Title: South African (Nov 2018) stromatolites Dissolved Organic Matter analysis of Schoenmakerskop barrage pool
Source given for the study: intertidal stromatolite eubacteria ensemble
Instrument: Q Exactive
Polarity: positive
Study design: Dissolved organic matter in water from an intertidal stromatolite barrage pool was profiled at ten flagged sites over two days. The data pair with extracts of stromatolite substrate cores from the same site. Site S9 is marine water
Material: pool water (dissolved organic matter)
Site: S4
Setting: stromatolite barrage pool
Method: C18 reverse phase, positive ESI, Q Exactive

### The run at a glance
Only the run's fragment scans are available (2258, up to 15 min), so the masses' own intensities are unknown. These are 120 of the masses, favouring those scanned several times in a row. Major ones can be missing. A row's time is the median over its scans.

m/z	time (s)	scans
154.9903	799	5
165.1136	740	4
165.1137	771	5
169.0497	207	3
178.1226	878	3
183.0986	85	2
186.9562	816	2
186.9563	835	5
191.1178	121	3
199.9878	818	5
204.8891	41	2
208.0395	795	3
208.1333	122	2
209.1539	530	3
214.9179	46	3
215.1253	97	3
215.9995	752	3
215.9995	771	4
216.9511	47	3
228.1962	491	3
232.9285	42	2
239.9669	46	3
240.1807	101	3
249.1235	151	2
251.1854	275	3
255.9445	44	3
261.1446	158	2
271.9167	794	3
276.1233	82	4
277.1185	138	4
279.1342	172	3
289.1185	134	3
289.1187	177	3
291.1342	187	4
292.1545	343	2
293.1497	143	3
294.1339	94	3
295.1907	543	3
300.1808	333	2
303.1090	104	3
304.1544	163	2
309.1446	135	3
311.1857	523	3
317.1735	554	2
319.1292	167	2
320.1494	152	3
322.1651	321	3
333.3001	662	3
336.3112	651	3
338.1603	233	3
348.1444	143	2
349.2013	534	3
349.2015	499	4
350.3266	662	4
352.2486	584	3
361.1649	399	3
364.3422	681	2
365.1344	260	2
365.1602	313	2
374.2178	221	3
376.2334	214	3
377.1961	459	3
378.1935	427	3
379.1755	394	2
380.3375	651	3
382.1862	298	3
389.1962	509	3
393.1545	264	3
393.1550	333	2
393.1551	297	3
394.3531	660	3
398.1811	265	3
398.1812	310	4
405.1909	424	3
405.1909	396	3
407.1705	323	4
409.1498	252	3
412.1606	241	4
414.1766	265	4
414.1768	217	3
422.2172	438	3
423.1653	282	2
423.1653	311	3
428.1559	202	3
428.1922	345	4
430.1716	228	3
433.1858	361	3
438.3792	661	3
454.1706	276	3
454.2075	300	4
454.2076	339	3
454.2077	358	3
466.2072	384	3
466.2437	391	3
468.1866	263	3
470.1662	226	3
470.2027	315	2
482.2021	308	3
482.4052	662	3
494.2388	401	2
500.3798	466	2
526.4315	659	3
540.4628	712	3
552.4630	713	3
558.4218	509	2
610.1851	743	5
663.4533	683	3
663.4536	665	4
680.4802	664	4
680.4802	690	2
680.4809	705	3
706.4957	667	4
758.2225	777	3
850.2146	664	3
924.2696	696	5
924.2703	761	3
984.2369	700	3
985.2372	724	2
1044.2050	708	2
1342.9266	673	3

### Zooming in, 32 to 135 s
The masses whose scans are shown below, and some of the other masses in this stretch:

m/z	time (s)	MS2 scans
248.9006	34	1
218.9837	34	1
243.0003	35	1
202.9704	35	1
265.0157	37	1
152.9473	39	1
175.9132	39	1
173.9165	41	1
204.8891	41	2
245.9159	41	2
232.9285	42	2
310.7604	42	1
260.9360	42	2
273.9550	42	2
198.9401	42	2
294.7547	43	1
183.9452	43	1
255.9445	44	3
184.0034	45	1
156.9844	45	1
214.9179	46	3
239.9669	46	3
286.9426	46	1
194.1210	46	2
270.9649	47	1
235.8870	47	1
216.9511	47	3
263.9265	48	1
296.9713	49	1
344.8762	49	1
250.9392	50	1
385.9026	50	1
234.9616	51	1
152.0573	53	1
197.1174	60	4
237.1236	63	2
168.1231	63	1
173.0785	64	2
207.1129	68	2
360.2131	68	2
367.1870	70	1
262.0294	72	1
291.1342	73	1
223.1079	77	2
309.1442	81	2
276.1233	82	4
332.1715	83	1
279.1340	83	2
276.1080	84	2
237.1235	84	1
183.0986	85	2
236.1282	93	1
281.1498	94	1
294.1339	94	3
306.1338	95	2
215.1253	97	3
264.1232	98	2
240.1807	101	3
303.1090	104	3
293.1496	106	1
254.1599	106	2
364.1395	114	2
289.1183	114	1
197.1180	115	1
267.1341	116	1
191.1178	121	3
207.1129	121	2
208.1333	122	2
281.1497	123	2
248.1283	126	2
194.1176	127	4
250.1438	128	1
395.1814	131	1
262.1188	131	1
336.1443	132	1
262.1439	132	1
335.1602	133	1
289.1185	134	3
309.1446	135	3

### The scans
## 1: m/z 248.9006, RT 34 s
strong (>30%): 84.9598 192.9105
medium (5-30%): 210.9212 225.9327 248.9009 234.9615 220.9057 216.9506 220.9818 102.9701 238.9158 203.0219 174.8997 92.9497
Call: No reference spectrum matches. Formula: undetermined. Mass differences fit CO to 220.9057, C2H2O3 to 174.8997.

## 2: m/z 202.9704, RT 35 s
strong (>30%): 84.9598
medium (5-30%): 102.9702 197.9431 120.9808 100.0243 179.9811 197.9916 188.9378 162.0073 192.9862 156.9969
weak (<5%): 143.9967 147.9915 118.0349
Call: Reads as inorganic or metal-containing ion. (p = 0.65)

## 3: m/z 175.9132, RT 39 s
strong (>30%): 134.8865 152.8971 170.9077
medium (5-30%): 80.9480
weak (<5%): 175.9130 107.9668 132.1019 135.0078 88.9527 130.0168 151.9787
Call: Reads as inorganic or metal-containing ion. (p = 0.65)

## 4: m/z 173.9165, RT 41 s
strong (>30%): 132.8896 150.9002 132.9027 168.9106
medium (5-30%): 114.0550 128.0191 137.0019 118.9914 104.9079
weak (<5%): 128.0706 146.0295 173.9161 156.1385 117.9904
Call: Reads as inorganic or metal-containing ion. A better scan would help confirm this. (p = 0.78)

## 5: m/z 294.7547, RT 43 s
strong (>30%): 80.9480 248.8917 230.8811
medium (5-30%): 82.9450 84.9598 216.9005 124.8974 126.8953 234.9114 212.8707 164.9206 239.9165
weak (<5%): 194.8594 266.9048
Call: Reads as inorganic or metal-containing ion. (p = 0.65)

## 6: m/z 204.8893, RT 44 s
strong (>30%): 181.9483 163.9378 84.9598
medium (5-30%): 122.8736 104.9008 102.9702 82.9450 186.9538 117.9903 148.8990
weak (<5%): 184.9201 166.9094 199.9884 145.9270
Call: Reads as inorganic or metal-containing ion. (p = 0.80)

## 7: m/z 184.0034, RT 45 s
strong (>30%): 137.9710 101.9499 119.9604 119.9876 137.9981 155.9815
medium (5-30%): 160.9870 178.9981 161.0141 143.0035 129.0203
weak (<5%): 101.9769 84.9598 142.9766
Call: Reads as inorganic or metal-containing ion. (p = 0.80)

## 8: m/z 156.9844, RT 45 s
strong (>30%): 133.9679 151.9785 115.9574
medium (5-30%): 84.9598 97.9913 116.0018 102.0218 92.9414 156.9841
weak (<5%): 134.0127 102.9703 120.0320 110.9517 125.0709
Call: Reads as inorganic or metal-containing ion. (p = 0.80)

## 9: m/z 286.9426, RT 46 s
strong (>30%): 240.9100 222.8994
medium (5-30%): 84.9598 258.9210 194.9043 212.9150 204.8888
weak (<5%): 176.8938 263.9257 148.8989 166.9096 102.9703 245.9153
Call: Reads as inorganic or metal-containing ion. (p = 0.80)

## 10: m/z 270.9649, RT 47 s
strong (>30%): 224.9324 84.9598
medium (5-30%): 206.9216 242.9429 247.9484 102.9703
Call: Reads as inorganic or metal-containing ion. (p = 0.80)

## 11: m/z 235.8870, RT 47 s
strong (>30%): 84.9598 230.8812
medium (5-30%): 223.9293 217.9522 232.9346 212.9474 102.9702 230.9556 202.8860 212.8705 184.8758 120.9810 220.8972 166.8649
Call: Reads as inorganic or metal-containing ion. (p = 0.80)

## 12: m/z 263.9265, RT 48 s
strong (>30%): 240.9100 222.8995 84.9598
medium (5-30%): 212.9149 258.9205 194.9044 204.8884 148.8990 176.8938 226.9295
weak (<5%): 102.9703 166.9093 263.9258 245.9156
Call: Reads as inorganic or metal-containing ion. (p = 0.80)

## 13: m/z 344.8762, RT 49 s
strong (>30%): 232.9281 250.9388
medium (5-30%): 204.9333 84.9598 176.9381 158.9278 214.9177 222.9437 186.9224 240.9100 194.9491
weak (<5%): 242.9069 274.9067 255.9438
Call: Reads as inorganic or metal-containing ion. (p = 0.80)

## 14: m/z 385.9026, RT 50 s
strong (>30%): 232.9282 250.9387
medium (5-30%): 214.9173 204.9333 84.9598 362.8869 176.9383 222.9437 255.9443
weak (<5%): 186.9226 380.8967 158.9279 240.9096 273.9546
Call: Reads as inorganic or metal-containing ion. (p = 0.80)

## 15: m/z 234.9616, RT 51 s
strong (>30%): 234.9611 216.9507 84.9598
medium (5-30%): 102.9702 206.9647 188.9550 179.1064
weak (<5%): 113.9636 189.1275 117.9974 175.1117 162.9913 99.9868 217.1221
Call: Reads as inorganic or metal-containing ion. (p = 0.80)

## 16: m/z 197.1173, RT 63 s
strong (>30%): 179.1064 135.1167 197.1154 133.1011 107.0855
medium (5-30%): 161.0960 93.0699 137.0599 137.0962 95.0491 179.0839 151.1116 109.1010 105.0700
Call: Putatively Loliolide (C11H16O3, [M+H]+): O1C(=O)C=C2C(C)(C)CC(O)CC12C. (Organoheterocyclic compounds / Benzofurans).
Fragment ions: 93.0699 = C7H9+; 95.0491 = C6H7O+; 105.0700 = C8H9+ (C3H8O3 lost); 107.0855 = C8H11+ (C3H6O3 lost); 109.1010 = C8H13+ (C3H4O3 lost); 133.1011 = C10H13+ (CH2O2 + H2O lost); 135.1167 = C10H15+ (CH2O3 lost); 137.0599 = C8H9O2+ (C3H8O lost); 137.0962 = C9H13O+ (C2H4O2 lost); 151.1116 = C10H15O+ (CH2O2 lost); 161.0960 = C11H13O+ (2 H2O lost); 179.1064 = C11H15O2+ (H2O lost); 197.1154 = C11H17O3+ precursor

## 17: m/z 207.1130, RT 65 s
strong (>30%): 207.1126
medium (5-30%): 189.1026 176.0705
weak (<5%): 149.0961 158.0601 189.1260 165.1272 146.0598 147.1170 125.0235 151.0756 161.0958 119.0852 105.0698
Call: Likely formula C11H14N2O2 ([M+H]+, ion C11H15N2O2+). (p = 0.84).
Fragment ions: 105.0698 = C8H9+; 119.0852 = C9H11+ (C2H4N2O2 lost); 146.0598 = C9H8NO+ (C2H7NO lost); 149.0961 = C10H13O+ (CH2N2O lost); 151.0756 = C9H11O2+ (C2H4N2 lost); 158.0601 = C10H8NO+; 176.0705 = C10H10NO2+ (CH5N lost); 189.1026 = C11H13N2O+ (H2O lost); 207.1126 = C11H15N2O2+ precursor

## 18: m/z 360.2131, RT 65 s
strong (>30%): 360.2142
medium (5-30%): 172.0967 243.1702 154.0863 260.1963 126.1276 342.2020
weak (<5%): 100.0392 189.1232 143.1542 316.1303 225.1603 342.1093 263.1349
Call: The ion is C16H30N3O6+. (p = 0.99). Class: Carboxylic acids and derivatives.
Fragment ions: 100.0392 = C4H6NO2+; 126.1276 = C8H16N+; 143.1542 = C8H19N2+; 154.0863 = C8H12NO2+; 172.0967 = C8H14NO3+; 189.1232 = C8H17N2O3+; 225.1603 = C12H21N2O2+; 243.1702 = C12H23N2O3+; 260.1963 = C12H26N3O3+; 342.2020 = C16H28N3O5+ (H2O lost); 360.2142 = C16H30N3O6+ precursor

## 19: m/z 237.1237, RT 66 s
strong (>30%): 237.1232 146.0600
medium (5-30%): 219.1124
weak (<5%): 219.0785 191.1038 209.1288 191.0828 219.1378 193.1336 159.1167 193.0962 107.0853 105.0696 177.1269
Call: The ion is C12H17N2O3+. (p = 0.99).
Fragment ions: 146.0600 = C9H8NO+ (C3H9NO2 lost); 193.1336 = C11H17N2O+ (CO2 lost); 209.1288 = C11H17N2O2+ (CO lost); 219.1124 = C12H15N2O2+ (H2O lost); 237.1232 = C12H17N2O3+ precursor

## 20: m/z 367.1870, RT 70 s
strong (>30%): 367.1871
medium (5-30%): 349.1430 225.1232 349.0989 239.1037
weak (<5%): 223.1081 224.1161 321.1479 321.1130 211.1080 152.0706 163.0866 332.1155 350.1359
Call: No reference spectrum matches. Formula: undetermined. By mass alone: 152.0706 C8H10NO2+.

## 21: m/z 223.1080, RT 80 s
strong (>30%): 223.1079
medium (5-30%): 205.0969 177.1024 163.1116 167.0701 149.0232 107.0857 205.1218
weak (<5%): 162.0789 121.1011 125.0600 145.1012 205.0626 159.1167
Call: The ion is C11H15N2O3+. (p = 0.97).
Fragment ions: 107.0857 = C8H11+; 125.0600 = C7H9O2+ (C4H6N2O lost); 149.0232 = C8H5O3+ (C3H10N2 lost); 162.0789 = C9H10N2O+•; 167.0701 = C9H11O3+ (C2H4N2 lost); 177.1024 = C10H13N2O+ (CH2O2 lost); 205.0969 = C11H13N2O2+ (H2O lost); 223.1079 = C11H15N2O3+ precursor

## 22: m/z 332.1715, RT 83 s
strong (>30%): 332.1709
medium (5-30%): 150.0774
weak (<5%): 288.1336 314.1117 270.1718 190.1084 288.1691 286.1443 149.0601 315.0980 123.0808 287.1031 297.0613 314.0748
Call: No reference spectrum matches. Candidate ion formulas, none certain: C16H22N5O3+ 0.13. By mass alone: 150.0774 C6H8N5+.

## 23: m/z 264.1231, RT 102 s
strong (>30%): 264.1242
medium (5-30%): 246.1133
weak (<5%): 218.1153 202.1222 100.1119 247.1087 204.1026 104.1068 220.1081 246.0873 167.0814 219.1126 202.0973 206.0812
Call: The ion is C14H18NO4+. (p = 0.96).
Fragment ions: 100.1119 = C6H14N+; 202.1222 = C13H16NO+ (CH2O3 lost); 204.1026 = C12H14NO2+ (C2H4O2 lost); 206.0812 = C11H12NO3+ (C3H6O lost); 246.1133 = C14H16NO3+ (H2O lost); 264.1242 = C14H18NO4+ precursor

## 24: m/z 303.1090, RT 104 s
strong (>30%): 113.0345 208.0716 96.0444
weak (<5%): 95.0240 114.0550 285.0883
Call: Best formula C14H14N4O4 as [M+H]+; not identified further.
Fragment ions: 95.0240 = C4H3N2O+; 96.0444 = C5H6NO+; 113.0345 = C4H5N2O2+; 208.0716 = C9H10N3O3+ (C5H5NO lost)

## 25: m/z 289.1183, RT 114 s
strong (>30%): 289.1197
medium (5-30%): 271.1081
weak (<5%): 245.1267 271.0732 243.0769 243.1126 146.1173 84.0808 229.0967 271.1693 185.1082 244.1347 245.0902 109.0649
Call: The ion is C15H17N2O4+. (p = 1.00).
Fragment ions: 84.0808 = C5H10N+; 109.0649 = C7H9O+; 185.1082 = C12H13N2+; 229.0967 = C13H13N2O2+ (C2H4O2 lost); 243.0769 = C13H11N2O3+ (C2H6O lost); 243.1126 = C14H15N2O2+ (CH2O2 lost); 271.1081 = C15H15N2O3+ (H2O lost); 289.1197 = C15H17N2O4+ precursor
Possible structures for C15H16N2O4 [M+H]+ (probability): Apaziquone, Cn1c(C=CCO)c(CO)c2c1C(=O)C=C(N1CC1)C2=O, p=25%; CC1=NC(=Cc2[nH]c(C)c(C(=O)O)c2C)C(C)=C1C(=O)O, p=4%; none of these, p=71%

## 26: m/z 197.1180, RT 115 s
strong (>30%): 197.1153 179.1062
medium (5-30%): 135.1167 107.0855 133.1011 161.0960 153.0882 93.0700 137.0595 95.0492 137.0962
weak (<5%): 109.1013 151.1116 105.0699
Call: [M+H]+, C11H16O3, C1C(O)CC(C)(C)C2=CC(=O)OC12C, Loliolide [level 2]. (Organoheterocyclic compounds > Benzofurans).
Fragment ions: 93.0700 = C7H9+; 95.0492 = C6H7O+; 105.0699 = C8H9+ (C3H8O3 lost); 107.0855 = C8H11+ (C3H6O3 lost); 109.1013 = C8H13+ (C3H4O3 lost); 133.1011 = C10H13+ (CH2O2 + H2O lost); 135.1167 = C10H15+ (CH2O3 lost); 137.0595 = C8H9O2+ (C3H8O lost); 137.0962 = C9H13O+ (C2H4O2 lost); 151.1116 = C10H15O+ (CH2O2 lost); 161.0960 = C11H13O+ (2 H2O lost); 179.1062 = C11H15O2+ (H2O lost); 197.1153 = C11H17O3+ precursor

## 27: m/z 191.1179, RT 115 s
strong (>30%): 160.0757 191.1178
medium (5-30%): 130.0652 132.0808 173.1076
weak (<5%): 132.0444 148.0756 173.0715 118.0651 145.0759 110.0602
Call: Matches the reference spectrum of alline. Formula C11H14N2O, ion [M+H]+, structure CN1CCC2(O)c3ccccc3NC12. (Organoheterocyclic compounds / Indoles and derivatives).
Fragment ions: 118.0651 = C8H8N+ (C3H7NO lost); 130.0652 = C9H8N+ (C2H7NO lost); 132.0444 = C8H6NO+ (C3H9N lost); 132.0808 = C9H10N+ (C2H5NO lost); 148.0756 = C9H10NO+ (C2H5N lost); 160.0757 = C10H10NO+ (CH5N lost); 173.1076 = C11H13N2+ (H2O lost); 191.1178 = C11H15N2O+ precursor

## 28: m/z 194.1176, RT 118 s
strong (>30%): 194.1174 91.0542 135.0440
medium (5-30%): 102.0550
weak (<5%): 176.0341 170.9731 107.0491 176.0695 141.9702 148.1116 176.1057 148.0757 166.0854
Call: The ion is C11H16NO2+. (p = 1.00).
Fragment ions: 91.0542 = C7H7+; 102.0550 = C4H8NO2+ (C7H8 lost); 107.0491 = C7H7O+ (C4H9NO lost); 135.0440 = C8H7O2+ (C3H9N lost); 194.1174 = C11H16NO2+ precursor
Possible structures for C11H16NO2 [M]+ (probability): benzyl-(carboxymethyl)-dimethylazanium, C[N+](C)(CC(=O)O)Cc1ccccc1, p=6%; (4-carboxyphenyl)methyl-trimethylazanium, C[N+](C)(C)Cc1ccc(C(=O)O)cc1, p=4%; none of these, p=90%

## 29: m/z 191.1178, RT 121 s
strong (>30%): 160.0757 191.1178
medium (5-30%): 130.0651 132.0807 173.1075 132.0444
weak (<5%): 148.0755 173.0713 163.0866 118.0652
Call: Neutral formula C11H14N2O ([M+H]+); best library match alline, SMILES CN1CCC2(O)c3ccccc3NC12. Compound class: Indoles and derivatives.
Fragment ions: 118.0652 = C8H8N+ (C3H7NO lost); 130.0651 = C9H8N+ (C2H7NO lost); 132.0444 = C8H6NO+ (C3H9N lost); 132.0807 = C9H10N+ (C2H5NO lost); 148.0755 = C9H10NO+ (C2H5N lost); 160.0757 = C10H10NO+ (CH5N lost); 173.1075 = C11H13N2+ (H2O lost); 191.1178 = C11H15N2O+ precursor

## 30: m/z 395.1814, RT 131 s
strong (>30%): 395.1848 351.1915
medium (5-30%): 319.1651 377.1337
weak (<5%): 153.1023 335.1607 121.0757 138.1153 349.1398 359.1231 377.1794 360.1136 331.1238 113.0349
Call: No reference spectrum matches. Candidate ion formulas, none certain: C19H27N2O7+ 0.28. Mass differences fit CO2 to 351.1915. By mass alone: 153.1023 C8H13N2O+, 121.0757 C7H9N2+, 113.0349 C4H5N2O2+.

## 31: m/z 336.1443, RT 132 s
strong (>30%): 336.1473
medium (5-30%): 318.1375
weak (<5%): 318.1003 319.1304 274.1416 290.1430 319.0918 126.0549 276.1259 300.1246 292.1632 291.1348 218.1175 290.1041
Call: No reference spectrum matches. Formula: undetermined. By mass alone: 126.0549 C6H8NO2+.

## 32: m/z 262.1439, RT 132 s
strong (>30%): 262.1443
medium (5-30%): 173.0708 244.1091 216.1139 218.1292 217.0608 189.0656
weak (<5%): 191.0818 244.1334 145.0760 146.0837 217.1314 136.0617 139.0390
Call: Best ion formula, uncertain: C15H20NO3+. (p = 0.76).
Fragment ions: 139.0390 = C7H7O3+; 216.1139 = C14H16O2+•; 218.1292 = C14H18O2+•; 244.1091 = C15H16O3+•; 244.1334 = C15H18NO2+ (H2O lost); 262.1443 = C15H20NO3+ precursor

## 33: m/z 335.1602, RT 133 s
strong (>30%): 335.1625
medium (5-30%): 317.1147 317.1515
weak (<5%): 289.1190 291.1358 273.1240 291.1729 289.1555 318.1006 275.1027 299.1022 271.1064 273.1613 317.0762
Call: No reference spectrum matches. Formula: undetermined. Mass differences fit CH2O2 to 289.1555, C2H6O to 289.1190.

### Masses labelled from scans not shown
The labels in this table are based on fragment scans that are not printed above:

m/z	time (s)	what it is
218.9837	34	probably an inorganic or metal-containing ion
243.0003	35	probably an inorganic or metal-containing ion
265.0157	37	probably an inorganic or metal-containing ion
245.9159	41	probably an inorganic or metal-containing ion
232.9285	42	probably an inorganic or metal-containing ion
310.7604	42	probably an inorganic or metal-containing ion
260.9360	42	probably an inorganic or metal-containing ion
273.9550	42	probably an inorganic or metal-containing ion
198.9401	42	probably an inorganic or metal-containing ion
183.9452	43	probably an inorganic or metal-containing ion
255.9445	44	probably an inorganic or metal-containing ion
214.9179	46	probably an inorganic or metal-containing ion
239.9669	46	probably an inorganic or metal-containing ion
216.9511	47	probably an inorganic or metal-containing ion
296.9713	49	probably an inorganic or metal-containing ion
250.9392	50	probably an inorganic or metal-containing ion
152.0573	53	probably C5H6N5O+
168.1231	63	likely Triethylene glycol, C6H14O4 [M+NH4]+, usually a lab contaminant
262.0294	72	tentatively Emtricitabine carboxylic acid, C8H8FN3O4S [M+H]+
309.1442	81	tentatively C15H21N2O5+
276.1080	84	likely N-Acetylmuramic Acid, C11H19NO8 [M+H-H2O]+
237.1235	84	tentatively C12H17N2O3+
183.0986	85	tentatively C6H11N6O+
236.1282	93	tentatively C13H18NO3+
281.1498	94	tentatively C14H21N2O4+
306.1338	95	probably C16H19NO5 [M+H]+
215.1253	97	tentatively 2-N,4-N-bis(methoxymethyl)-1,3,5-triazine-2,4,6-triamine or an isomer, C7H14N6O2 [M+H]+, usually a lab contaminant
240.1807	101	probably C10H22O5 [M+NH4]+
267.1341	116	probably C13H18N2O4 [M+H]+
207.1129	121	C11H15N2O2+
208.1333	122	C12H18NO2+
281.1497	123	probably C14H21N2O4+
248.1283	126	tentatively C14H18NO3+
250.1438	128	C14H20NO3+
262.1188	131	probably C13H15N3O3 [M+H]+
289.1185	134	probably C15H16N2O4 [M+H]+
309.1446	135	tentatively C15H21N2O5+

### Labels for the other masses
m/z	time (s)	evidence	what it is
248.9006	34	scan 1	unknown
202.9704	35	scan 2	probably an inorganic or metal-containing ion
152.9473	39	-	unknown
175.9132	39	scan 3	probably an inorganic or metal-containing ion
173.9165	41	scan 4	probably an inorganic or metal-containing ion
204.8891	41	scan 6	probably an inorganic or metal-containing ion
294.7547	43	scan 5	probably an inorganic or metal-containing ion
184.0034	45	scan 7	probably an inorganic or metal-containing ion
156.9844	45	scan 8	probably an inorganic or metal-containing ion
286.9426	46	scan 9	probably an inorganic or metal-containing ion
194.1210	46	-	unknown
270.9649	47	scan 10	probably an inorganic or metal-containing ion
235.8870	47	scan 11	probably an inorganic or metal-containing ion
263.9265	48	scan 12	probably an inorganic or metal-containing ion
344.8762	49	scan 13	probably an inorganic or metal-containing ion
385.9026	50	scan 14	probably an inorganic or metal-containing ion
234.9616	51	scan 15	probably an inorganic or metal-containing ion
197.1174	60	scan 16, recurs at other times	putatively Loliolide, C11H16O3 [M+H]+ (perhaps background, or a peak's tail)
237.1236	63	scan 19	C12H17N2O3+
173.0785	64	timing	probably [M+Na]+ of the molecule that gives 168.1231 (likely Triethylene glycol), usually a lab contaminant
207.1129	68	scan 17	probably C11H14N2O2 [M+H]+
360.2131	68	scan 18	C16H30N3O6+
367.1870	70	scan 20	unknown
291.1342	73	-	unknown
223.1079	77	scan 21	C11H15N2O3+
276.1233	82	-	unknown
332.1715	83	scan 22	unknown
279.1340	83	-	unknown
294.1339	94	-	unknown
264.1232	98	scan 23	C14H18NO4+
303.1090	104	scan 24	probably C14H14N4O4 [M+H]+
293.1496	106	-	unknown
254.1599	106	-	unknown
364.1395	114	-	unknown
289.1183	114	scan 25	C15H17N2O4+
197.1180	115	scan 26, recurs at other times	putatively Loliolide, C11H16O3 [M+H]+ (perhaps background, or a peak's tail)
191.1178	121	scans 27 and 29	putatively alline, C11H14N2O [M+H]+
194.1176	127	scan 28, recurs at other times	C11H16NO2+ (perhaps background, or a peak's tail)
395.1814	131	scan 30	unknown
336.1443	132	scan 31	unknown
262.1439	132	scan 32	tentatively C15H20NO3+
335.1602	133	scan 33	unknown

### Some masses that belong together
- At 63 s, 2 masses probably come from one molecule, likely Triethylene glycol (C6H14O4), usually a lab contaminant: 168.1231 [M+NH4]+ and 173.0785 [M+Na]+.